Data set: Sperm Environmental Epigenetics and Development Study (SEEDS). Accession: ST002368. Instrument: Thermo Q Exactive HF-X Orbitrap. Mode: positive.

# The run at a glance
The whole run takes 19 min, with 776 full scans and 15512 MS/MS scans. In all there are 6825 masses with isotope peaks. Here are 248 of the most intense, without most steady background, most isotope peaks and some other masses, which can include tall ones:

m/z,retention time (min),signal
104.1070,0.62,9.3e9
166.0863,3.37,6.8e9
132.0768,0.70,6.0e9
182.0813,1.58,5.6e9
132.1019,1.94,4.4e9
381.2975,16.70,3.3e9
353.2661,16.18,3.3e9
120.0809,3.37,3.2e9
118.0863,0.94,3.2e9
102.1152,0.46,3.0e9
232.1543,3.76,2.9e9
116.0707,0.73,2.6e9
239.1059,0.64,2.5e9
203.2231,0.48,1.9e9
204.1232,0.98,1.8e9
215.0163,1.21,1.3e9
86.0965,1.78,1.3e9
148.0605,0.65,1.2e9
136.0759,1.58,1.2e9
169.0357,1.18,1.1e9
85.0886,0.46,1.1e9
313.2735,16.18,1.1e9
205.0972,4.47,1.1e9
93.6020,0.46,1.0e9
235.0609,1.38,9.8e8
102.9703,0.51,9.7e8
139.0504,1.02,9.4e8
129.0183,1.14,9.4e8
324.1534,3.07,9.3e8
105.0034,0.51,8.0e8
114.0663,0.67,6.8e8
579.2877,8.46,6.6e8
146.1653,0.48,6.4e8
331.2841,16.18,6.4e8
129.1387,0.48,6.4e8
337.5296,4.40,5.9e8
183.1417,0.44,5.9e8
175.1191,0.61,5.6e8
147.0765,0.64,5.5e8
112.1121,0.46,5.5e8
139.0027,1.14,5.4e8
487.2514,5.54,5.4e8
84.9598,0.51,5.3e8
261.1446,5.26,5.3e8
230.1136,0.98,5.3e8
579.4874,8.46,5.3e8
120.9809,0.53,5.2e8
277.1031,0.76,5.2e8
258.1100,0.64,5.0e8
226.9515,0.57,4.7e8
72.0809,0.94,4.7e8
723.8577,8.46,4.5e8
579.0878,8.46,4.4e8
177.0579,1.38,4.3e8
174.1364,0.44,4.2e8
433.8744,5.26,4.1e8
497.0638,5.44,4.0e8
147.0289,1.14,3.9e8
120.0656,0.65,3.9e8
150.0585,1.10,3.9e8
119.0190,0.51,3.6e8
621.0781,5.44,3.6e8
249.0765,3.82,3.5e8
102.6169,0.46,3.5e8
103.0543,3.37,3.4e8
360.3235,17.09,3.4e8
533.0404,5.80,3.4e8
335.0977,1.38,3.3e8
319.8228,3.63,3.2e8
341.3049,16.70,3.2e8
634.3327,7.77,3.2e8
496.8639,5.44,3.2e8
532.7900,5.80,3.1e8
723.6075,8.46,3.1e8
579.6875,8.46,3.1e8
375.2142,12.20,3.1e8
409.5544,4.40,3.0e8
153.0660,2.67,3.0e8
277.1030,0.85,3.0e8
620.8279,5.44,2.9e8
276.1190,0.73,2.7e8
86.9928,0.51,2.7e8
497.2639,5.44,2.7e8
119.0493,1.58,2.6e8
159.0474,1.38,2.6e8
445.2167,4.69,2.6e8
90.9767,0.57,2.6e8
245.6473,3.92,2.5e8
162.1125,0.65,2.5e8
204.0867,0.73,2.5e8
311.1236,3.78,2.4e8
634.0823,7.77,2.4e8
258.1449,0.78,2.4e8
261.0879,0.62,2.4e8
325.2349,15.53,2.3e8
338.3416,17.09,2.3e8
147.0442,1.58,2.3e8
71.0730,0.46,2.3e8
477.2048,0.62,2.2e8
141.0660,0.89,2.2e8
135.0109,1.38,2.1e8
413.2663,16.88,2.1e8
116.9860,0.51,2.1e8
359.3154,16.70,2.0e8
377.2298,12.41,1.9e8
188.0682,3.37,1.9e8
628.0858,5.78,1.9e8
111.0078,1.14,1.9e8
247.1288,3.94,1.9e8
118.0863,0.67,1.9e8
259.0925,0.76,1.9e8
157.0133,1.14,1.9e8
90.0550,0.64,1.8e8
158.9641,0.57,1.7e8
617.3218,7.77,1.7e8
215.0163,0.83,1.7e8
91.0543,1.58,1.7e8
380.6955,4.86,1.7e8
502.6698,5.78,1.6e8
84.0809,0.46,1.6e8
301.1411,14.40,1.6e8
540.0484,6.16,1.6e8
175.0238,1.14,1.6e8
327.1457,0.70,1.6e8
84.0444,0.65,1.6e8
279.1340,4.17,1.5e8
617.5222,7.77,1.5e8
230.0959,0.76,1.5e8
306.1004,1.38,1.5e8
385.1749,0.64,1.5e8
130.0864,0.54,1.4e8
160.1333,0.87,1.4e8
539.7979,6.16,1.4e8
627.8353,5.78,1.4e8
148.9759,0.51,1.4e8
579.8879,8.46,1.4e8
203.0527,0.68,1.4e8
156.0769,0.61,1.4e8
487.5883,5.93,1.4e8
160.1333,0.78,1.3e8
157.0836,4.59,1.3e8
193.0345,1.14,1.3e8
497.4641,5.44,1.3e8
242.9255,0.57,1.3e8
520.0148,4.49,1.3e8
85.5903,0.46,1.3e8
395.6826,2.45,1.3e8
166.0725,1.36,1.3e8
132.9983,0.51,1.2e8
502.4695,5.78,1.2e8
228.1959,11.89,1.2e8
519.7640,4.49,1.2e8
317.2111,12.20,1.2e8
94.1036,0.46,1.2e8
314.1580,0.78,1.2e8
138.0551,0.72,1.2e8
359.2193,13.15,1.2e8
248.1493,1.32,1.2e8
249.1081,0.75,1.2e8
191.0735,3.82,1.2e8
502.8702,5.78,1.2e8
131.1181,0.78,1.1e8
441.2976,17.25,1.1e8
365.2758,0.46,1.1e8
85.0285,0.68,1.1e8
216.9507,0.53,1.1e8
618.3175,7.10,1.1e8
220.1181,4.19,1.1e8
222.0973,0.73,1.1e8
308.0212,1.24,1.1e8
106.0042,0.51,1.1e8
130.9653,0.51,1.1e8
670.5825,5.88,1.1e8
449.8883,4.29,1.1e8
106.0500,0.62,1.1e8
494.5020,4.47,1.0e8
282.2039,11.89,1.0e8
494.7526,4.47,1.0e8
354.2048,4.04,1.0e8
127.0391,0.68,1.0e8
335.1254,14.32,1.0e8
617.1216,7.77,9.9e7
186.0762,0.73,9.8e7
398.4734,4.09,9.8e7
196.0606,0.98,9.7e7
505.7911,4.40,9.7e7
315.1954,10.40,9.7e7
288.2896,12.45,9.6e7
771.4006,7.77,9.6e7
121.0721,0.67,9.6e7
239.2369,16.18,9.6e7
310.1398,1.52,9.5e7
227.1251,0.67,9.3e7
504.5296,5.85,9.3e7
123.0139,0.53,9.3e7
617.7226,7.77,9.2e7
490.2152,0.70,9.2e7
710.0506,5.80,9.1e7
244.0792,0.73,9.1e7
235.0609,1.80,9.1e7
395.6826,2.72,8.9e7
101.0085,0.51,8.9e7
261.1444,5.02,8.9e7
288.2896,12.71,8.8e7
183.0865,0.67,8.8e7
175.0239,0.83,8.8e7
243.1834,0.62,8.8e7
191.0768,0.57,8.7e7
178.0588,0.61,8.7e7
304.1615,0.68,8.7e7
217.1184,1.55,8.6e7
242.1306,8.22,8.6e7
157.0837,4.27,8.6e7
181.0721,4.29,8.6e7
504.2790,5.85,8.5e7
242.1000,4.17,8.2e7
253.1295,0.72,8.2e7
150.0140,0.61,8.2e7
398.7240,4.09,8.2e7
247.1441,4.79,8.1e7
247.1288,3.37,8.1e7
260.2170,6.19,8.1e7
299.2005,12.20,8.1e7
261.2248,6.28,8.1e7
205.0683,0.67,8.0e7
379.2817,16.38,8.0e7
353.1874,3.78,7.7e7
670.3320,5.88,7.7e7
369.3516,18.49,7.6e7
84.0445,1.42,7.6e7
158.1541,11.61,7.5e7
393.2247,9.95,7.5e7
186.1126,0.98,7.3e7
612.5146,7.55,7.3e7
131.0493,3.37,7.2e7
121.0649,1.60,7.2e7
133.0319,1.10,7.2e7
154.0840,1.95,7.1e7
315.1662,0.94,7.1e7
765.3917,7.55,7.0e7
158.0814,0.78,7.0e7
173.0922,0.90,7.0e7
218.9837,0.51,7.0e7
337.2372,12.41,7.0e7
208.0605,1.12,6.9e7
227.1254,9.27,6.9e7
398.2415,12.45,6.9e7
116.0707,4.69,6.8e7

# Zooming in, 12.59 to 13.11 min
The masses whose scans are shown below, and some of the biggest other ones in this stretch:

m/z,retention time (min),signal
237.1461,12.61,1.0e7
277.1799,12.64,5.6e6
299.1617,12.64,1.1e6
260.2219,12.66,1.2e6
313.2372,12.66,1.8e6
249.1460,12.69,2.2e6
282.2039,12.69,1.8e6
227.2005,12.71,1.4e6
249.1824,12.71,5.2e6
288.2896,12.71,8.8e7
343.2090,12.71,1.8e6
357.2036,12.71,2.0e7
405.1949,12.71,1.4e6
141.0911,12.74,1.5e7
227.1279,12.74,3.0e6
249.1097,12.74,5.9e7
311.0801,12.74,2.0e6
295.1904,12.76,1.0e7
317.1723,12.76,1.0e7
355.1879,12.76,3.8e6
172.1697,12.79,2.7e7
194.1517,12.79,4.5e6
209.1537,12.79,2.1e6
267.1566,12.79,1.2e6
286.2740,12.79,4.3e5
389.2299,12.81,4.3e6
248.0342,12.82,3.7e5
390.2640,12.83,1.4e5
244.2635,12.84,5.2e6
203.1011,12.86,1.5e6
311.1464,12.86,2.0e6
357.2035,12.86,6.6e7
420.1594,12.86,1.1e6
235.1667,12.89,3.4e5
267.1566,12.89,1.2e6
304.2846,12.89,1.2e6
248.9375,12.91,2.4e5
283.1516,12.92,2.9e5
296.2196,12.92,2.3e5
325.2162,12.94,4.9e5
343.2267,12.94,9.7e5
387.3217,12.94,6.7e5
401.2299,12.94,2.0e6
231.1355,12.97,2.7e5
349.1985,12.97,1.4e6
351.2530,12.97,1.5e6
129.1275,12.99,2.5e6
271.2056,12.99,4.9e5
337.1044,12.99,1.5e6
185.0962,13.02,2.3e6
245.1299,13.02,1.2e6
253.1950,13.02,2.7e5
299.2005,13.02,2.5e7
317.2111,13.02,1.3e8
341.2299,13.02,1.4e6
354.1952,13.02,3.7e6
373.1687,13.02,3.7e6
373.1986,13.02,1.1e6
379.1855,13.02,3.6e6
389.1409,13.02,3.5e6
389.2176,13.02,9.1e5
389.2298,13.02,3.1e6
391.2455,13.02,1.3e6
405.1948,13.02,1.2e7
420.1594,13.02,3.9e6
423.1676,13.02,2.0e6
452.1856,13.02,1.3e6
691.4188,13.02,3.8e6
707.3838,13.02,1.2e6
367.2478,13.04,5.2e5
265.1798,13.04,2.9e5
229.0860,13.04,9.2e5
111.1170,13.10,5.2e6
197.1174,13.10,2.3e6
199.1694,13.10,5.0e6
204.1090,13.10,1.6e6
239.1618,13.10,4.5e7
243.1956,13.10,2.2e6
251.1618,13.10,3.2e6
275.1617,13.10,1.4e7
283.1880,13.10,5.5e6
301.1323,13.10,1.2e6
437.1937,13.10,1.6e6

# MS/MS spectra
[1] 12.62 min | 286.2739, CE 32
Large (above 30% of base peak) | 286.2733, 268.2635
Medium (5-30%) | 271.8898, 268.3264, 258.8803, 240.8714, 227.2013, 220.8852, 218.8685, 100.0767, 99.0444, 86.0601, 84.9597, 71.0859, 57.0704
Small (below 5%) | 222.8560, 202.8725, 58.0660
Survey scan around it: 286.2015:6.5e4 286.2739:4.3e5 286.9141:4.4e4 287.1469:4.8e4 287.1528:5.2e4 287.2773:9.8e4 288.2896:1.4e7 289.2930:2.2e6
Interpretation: Likely formula C17H35NO2 ([M+H]+, ion C17H36NO2+).

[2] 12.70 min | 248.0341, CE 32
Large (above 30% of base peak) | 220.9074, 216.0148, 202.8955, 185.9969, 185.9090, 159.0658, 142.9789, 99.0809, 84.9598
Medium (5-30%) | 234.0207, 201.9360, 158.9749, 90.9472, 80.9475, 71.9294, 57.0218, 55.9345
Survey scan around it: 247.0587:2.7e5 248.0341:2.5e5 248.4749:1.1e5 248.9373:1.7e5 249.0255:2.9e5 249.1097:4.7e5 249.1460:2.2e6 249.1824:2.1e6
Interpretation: Likely inorganic or metal-containing ion.

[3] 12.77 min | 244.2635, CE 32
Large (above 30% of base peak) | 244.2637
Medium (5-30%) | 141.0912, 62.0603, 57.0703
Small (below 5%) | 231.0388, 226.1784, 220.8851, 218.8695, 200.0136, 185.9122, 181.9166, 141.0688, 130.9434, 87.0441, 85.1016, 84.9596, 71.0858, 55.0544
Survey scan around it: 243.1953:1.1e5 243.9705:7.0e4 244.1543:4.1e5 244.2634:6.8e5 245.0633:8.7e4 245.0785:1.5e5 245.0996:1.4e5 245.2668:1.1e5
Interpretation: Tentative composition C15H34NO+. The spectrum may be mixed.

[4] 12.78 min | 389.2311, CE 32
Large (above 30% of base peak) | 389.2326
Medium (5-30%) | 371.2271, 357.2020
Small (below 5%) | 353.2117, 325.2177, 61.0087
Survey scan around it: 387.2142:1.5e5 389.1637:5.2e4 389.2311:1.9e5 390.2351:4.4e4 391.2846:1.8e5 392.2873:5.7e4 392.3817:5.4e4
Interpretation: The ion is C21H34NaO5+. This scan alone may not settle the call.

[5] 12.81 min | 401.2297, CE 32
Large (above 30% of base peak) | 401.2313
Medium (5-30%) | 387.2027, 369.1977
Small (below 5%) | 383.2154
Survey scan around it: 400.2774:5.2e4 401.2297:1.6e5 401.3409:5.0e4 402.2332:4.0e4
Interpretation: Tentative composition C22H34NaO5+. This scan alone may not settle the call.

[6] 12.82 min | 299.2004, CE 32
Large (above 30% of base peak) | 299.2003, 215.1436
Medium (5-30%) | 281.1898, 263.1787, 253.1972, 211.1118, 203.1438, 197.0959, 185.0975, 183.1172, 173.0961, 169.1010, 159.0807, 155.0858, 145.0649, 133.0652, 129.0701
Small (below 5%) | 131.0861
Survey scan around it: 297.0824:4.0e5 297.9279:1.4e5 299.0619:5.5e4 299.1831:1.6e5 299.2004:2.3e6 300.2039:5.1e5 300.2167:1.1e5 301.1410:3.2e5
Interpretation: The ion is C20H27O2+.

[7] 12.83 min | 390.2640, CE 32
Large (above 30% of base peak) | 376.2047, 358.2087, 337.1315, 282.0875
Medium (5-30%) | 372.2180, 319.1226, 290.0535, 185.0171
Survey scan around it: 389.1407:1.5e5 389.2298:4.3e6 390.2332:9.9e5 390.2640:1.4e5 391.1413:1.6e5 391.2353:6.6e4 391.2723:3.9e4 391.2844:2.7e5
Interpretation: Tentative composition C23H36NO4+. The spectrum may be mixed.

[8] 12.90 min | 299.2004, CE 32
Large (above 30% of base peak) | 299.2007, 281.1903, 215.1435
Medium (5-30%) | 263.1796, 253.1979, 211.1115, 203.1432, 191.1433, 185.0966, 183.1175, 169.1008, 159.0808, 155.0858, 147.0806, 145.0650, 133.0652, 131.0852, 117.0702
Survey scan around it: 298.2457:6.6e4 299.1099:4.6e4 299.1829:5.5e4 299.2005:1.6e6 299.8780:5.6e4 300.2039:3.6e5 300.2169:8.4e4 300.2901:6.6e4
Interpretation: The ion is C20H27O2+.

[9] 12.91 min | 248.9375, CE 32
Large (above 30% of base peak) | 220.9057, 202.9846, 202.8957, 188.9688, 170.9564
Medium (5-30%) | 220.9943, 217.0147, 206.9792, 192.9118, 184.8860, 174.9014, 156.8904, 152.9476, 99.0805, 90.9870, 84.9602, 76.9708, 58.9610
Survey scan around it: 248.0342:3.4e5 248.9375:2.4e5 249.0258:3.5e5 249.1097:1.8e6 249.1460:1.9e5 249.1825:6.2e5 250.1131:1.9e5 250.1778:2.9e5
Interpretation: Likely inorganic or metal-containing ion. The spectrum may be mixed.

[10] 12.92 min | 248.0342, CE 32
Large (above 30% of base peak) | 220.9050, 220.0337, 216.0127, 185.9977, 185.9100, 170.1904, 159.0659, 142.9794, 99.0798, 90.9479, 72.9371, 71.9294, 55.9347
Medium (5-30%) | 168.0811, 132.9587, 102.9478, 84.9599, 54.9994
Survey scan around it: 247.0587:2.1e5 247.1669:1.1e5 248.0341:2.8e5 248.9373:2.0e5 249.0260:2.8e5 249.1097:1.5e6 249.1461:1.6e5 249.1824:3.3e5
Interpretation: Likely inorganic or metal-containing ion.

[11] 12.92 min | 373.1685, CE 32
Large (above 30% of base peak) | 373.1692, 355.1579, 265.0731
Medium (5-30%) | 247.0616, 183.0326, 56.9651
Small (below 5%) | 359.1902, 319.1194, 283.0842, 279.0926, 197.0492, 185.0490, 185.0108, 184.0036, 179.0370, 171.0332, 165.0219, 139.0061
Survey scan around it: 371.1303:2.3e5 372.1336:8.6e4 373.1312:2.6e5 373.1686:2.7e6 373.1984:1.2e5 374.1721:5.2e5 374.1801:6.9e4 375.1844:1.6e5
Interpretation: Likely calcium adduct ion: CaC17H32NO3Cl+.

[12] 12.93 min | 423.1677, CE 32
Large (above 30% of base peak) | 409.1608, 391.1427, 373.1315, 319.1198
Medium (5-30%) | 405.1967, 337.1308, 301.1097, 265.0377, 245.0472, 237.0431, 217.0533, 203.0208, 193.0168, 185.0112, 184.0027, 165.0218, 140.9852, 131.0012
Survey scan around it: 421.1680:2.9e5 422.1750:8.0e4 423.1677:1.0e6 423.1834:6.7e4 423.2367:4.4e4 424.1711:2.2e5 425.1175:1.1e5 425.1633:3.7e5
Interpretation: Likely metal adduct ion.

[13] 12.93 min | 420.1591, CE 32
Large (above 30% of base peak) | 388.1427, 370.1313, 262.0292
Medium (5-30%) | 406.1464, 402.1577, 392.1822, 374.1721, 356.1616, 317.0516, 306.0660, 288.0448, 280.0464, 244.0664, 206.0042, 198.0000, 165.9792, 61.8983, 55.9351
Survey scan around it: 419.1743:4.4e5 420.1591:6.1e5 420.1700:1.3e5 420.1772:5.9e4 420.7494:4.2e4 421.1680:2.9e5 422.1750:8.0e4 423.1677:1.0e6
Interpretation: Likely iron adduct ion: FeC18H35NO4Cl+.

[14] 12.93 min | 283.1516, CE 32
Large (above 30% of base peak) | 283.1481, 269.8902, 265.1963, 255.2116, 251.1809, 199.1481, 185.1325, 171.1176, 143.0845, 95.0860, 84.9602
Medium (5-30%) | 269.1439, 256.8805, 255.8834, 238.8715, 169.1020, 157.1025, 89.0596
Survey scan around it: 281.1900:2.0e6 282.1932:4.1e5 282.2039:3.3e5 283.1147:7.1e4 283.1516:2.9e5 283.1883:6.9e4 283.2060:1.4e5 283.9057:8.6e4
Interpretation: Fragments with one fitting formula: 171.1176 C13H15+, 95.0860 C7H11+, 89.0596 C4H9O2+. The spectrum may be mixed.

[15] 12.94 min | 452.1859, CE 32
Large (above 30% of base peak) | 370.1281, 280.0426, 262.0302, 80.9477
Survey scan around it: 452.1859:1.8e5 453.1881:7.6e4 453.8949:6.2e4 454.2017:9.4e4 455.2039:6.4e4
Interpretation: Likely iron adduct ion: FeC17H37N4O4Cl+. This scan alone may not settle the call.

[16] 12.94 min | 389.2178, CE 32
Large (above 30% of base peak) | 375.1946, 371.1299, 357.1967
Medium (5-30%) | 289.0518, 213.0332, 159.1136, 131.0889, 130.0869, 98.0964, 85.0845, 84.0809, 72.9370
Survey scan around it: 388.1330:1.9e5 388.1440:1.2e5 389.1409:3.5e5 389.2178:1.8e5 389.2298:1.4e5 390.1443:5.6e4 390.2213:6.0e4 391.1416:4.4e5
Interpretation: Fragments with one fitting formula: 130.0869 C6H12NO2+, 98.0964 C6H12N+, 84.0809 C5H10N+. The spectrum may be mixed.

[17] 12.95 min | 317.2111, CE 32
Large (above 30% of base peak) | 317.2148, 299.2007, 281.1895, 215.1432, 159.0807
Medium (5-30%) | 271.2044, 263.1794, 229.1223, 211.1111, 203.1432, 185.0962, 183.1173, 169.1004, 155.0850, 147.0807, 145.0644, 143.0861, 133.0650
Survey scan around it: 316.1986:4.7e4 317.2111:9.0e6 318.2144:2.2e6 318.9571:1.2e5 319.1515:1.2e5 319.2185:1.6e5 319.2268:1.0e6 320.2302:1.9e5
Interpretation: The ion is C20H29O3+.

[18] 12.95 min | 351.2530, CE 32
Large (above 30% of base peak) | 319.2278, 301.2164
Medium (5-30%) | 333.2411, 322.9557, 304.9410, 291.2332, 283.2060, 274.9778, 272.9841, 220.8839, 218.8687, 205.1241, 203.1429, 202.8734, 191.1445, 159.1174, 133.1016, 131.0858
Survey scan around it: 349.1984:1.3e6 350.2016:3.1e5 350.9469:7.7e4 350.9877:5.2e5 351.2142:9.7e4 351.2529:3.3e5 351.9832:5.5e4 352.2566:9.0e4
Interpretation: Likely formula C21H34O4 ([M+H]+, ion C21H35O4+). This scan alone may not settle the call. The spectrum may be mixed.

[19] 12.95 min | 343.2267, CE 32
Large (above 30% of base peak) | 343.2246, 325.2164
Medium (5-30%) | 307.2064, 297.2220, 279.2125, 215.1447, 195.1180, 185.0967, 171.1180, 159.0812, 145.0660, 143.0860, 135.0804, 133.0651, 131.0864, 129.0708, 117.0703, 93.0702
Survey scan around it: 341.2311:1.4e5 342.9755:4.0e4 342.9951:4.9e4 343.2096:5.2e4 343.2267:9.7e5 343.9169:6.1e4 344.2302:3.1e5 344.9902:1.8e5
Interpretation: Tentative formulas, best first: C22H31O3+, score 0.95. Precursor loses H2O to 325.2164, 2 H2O to 307.2064, CH2O2 to 297.2220. Fragments with one fitting formula: 143.0860 C11H11+, 135.0804 C9H11O+, 117.0703 C9H9+, 93.0702 C7H9+.

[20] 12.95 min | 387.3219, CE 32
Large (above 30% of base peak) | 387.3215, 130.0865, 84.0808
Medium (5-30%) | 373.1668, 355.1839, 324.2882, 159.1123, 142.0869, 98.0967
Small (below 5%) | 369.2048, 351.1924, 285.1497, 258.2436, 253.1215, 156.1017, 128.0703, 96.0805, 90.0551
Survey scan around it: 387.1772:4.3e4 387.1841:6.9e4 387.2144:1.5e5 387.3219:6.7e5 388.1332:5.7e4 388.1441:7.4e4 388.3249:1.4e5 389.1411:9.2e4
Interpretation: Tentative composition C21H43N2O4+.

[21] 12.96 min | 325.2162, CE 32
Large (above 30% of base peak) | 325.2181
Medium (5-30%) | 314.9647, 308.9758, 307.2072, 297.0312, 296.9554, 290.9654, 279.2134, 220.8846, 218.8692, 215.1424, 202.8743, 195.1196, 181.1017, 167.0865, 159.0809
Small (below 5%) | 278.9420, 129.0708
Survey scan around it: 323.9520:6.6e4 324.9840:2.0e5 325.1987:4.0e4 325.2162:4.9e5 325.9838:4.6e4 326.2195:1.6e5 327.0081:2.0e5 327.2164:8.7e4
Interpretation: The ion is C22H29O2+. This scan alone may not settle the call.

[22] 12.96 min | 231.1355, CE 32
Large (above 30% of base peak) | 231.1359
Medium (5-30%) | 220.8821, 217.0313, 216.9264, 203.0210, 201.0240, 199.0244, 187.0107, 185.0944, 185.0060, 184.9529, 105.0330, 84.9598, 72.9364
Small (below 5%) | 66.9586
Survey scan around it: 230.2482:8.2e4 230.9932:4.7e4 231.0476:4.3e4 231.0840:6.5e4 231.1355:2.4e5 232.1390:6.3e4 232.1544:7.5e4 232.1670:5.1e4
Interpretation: Tentative composition C13H20NaO2+. Another ion of the same compound would help confirm this.

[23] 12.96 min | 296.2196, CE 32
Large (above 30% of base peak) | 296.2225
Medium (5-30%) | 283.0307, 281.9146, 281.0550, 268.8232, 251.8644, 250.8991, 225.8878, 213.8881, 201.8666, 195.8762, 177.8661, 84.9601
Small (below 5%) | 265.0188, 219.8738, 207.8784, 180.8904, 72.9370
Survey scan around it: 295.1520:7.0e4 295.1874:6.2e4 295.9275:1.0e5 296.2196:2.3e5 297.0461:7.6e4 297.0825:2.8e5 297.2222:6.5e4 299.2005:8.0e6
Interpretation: Likely inorganic or metal-containing ion.

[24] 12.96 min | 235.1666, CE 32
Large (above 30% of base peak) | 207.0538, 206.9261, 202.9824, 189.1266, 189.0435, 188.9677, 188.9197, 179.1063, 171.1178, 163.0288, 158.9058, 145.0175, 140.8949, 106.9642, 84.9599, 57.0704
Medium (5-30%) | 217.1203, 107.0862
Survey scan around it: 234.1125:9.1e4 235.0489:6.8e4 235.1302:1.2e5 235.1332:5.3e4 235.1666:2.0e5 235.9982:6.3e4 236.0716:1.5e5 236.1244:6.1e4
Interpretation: Fragments with one fitting formula: 57.0704 C4H9+. The spectrum may be mixed.

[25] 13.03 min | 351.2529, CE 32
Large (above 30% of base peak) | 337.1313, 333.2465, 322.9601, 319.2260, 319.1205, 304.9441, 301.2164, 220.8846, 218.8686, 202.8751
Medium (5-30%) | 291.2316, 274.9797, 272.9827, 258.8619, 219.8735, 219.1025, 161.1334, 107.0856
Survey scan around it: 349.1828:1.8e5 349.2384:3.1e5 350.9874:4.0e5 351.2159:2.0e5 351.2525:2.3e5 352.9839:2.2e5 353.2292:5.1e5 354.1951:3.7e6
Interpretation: Likely formula C21H34O4 ([M+H]+, ion C21H35O4+). Some main peaks are unassigned, so the spectrum may be mixed. The spectrum may be mixed.

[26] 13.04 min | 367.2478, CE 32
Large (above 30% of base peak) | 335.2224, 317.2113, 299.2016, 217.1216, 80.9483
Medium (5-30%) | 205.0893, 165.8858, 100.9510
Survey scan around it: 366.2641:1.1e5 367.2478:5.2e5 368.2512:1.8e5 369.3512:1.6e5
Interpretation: Likely formula C21H34O5 ([M+H]+, ion C21H35O5+).
Structure candidates for C21H34O5 [M+H]+, most likely first: Prostaglandin E2 methyl ester, CCCCCC(O)C=CC1C(O)CC(=O)C1CC=CCCCC(=O)OC: 0.09; CCCCC(O)CC=CC1C(O)CC(=O)C1CC=CCCCC(=O)OC: 0.04; something else: 0.87

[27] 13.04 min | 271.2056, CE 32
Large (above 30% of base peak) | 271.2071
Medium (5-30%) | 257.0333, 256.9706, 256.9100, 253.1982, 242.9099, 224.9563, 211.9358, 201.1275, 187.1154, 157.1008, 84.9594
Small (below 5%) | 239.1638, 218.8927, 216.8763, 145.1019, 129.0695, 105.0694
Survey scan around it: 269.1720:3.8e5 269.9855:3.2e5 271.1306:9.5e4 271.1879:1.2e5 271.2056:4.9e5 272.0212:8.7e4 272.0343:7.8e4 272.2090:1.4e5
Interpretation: Tentative composition C19H27O+.

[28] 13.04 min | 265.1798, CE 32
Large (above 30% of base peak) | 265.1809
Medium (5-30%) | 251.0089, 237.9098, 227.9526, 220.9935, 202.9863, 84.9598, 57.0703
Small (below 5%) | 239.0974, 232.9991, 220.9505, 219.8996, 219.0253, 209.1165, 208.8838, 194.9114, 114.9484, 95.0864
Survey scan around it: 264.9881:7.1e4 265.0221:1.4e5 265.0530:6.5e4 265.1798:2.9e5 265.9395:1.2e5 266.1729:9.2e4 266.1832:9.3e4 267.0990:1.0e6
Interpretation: Tentative composition C16H25O3+. This spectrum alone may not be enough to confirm it.

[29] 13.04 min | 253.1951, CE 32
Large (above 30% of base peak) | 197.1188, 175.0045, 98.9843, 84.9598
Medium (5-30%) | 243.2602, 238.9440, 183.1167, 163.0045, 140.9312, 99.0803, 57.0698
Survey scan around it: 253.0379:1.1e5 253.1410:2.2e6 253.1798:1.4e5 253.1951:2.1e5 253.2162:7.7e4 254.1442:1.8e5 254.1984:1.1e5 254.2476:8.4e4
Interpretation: Fragments with one fitting formula: 57.0698 C4H9+. The spectrum may be mixed.

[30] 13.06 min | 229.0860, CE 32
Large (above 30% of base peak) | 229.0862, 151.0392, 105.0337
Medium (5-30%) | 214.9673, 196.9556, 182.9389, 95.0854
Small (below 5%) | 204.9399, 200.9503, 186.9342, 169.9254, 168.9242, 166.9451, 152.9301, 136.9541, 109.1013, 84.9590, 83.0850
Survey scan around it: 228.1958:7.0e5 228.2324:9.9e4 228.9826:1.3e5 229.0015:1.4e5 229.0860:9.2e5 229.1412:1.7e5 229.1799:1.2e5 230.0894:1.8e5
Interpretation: [M+H]+ of C14H12O3; probably oxybenzone, COc1ccc(C(=O)c2ccccc2)c(O)c1 or a near isomer. Likely class: Benzene and substituted derivatives.
Structure candidates for C14H12O3 [M+H]+, most likely first: oxybenzone, COc1ccc(C(=O)c2ccccc2)c(O)c1: 0.44; something else: 0.56

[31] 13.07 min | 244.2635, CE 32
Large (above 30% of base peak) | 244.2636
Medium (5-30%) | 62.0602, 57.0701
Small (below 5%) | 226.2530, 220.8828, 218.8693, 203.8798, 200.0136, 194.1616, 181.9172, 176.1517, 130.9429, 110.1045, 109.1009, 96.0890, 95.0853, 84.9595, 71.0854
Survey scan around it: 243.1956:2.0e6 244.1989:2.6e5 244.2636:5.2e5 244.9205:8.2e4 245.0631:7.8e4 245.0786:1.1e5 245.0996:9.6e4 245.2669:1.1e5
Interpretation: Tentative composition C15H34NO+. The spectrum may be mixed.

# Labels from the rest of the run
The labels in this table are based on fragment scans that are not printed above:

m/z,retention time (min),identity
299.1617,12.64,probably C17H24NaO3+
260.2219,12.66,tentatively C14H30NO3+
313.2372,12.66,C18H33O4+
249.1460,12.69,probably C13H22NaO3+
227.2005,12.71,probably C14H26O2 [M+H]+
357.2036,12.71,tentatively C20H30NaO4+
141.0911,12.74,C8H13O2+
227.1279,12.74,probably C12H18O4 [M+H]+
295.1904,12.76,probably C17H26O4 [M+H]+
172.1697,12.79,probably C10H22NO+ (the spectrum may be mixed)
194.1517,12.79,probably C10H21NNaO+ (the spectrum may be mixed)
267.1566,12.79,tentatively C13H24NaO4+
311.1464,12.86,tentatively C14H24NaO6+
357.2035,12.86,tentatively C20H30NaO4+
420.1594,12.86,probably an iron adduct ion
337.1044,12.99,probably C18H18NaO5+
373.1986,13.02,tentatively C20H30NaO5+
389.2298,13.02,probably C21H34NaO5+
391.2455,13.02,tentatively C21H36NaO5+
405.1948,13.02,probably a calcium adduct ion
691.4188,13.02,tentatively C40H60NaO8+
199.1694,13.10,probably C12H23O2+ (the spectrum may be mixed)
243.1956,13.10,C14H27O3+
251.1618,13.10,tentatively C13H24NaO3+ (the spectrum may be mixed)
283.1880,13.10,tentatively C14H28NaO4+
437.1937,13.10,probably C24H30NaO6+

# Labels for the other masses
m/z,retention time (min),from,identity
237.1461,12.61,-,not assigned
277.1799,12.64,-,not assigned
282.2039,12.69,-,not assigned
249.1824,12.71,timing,probably [M+Na]+ of the molecule that gives 227.2005 (C14H26O2)
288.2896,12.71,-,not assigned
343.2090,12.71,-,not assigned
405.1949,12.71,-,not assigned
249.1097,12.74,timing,probably [M+Na]+ of the molecule that gives 227.1279 (C12H18O4)
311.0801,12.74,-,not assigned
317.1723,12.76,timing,probably [M+Na]+ of the molecule that gives 295.1904 (C17H26O4)
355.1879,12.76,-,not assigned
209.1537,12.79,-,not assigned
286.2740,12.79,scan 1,probably C17H35NO2 [M+H]+
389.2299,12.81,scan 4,probably C21H34NaO5+
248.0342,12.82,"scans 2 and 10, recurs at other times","probably an inorganic or metal-containing ion (perhaps background, or a peak's tail)"
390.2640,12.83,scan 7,tentatively C23H36NO4+ (the spectrum may be mixed)
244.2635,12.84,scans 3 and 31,tentatively C15H34NO+ (the spectrum may be mixed)
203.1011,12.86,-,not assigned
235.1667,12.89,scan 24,not assigned
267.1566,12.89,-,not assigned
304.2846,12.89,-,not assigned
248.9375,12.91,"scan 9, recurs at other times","probably an inorganic or metal-containing ion (perhaps background, or a peak's tail)"
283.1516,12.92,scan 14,not assigned
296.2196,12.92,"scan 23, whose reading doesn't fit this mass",not assigned
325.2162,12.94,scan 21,probably C22H29O2+
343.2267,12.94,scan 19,not assigned
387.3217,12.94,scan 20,tentatively C21H43N2O4+
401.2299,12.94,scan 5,tentatively C22H34NaO5+
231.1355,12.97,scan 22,tentatively C13H20NaO2+
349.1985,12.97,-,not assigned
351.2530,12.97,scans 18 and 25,probably C21H34O4 [M+H]+ (the spectrum may be mixed)
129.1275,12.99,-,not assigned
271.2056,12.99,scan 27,tentatively C19H27O+
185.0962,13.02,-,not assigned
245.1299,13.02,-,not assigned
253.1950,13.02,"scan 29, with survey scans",probably an isotope peak of 251.1980
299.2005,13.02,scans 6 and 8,C20H27O2+
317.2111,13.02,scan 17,C20H29O3+
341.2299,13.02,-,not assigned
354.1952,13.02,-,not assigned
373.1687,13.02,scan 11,probably a calcium adduct ion
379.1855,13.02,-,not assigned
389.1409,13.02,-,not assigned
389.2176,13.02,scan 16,not assigned
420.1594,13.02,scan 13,probably an iron adduct ion
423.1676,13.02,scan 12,probably a metal adduct ion
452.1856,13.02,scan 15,probably an iron adduct ion
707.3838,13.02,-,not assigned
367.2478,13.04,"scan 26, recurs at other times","probably C21H34O5 [M+H]+ (perhaps background, or a peak's tail)"
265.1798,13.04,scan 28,tentatively C16H25O3+
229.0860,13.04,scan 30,"likely oxybenzone or an isomer, C14H12O3 [M+H]+"
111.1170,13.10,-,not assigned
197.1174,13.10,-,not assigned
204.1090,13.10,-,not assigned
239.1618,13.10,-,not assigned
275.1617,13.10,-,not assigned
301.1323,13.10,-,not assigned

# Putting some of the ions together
- At 12.71 min, 2 masses probably come from one molecule, C14H26O2: 227.2005 [M+H]+ and 249.1824 [M+Na]+.
- At 12.74 min, 2 masses probably come from one molecule, C12H18O4: 227.1279 [M+H]+ and 249.1097 [M+Na]+.
- At 12.76 min, 2 masses probably come from one molecule, C17H26O4: 295.1904 [M+H]+ and 317.1723 [M+Na]+.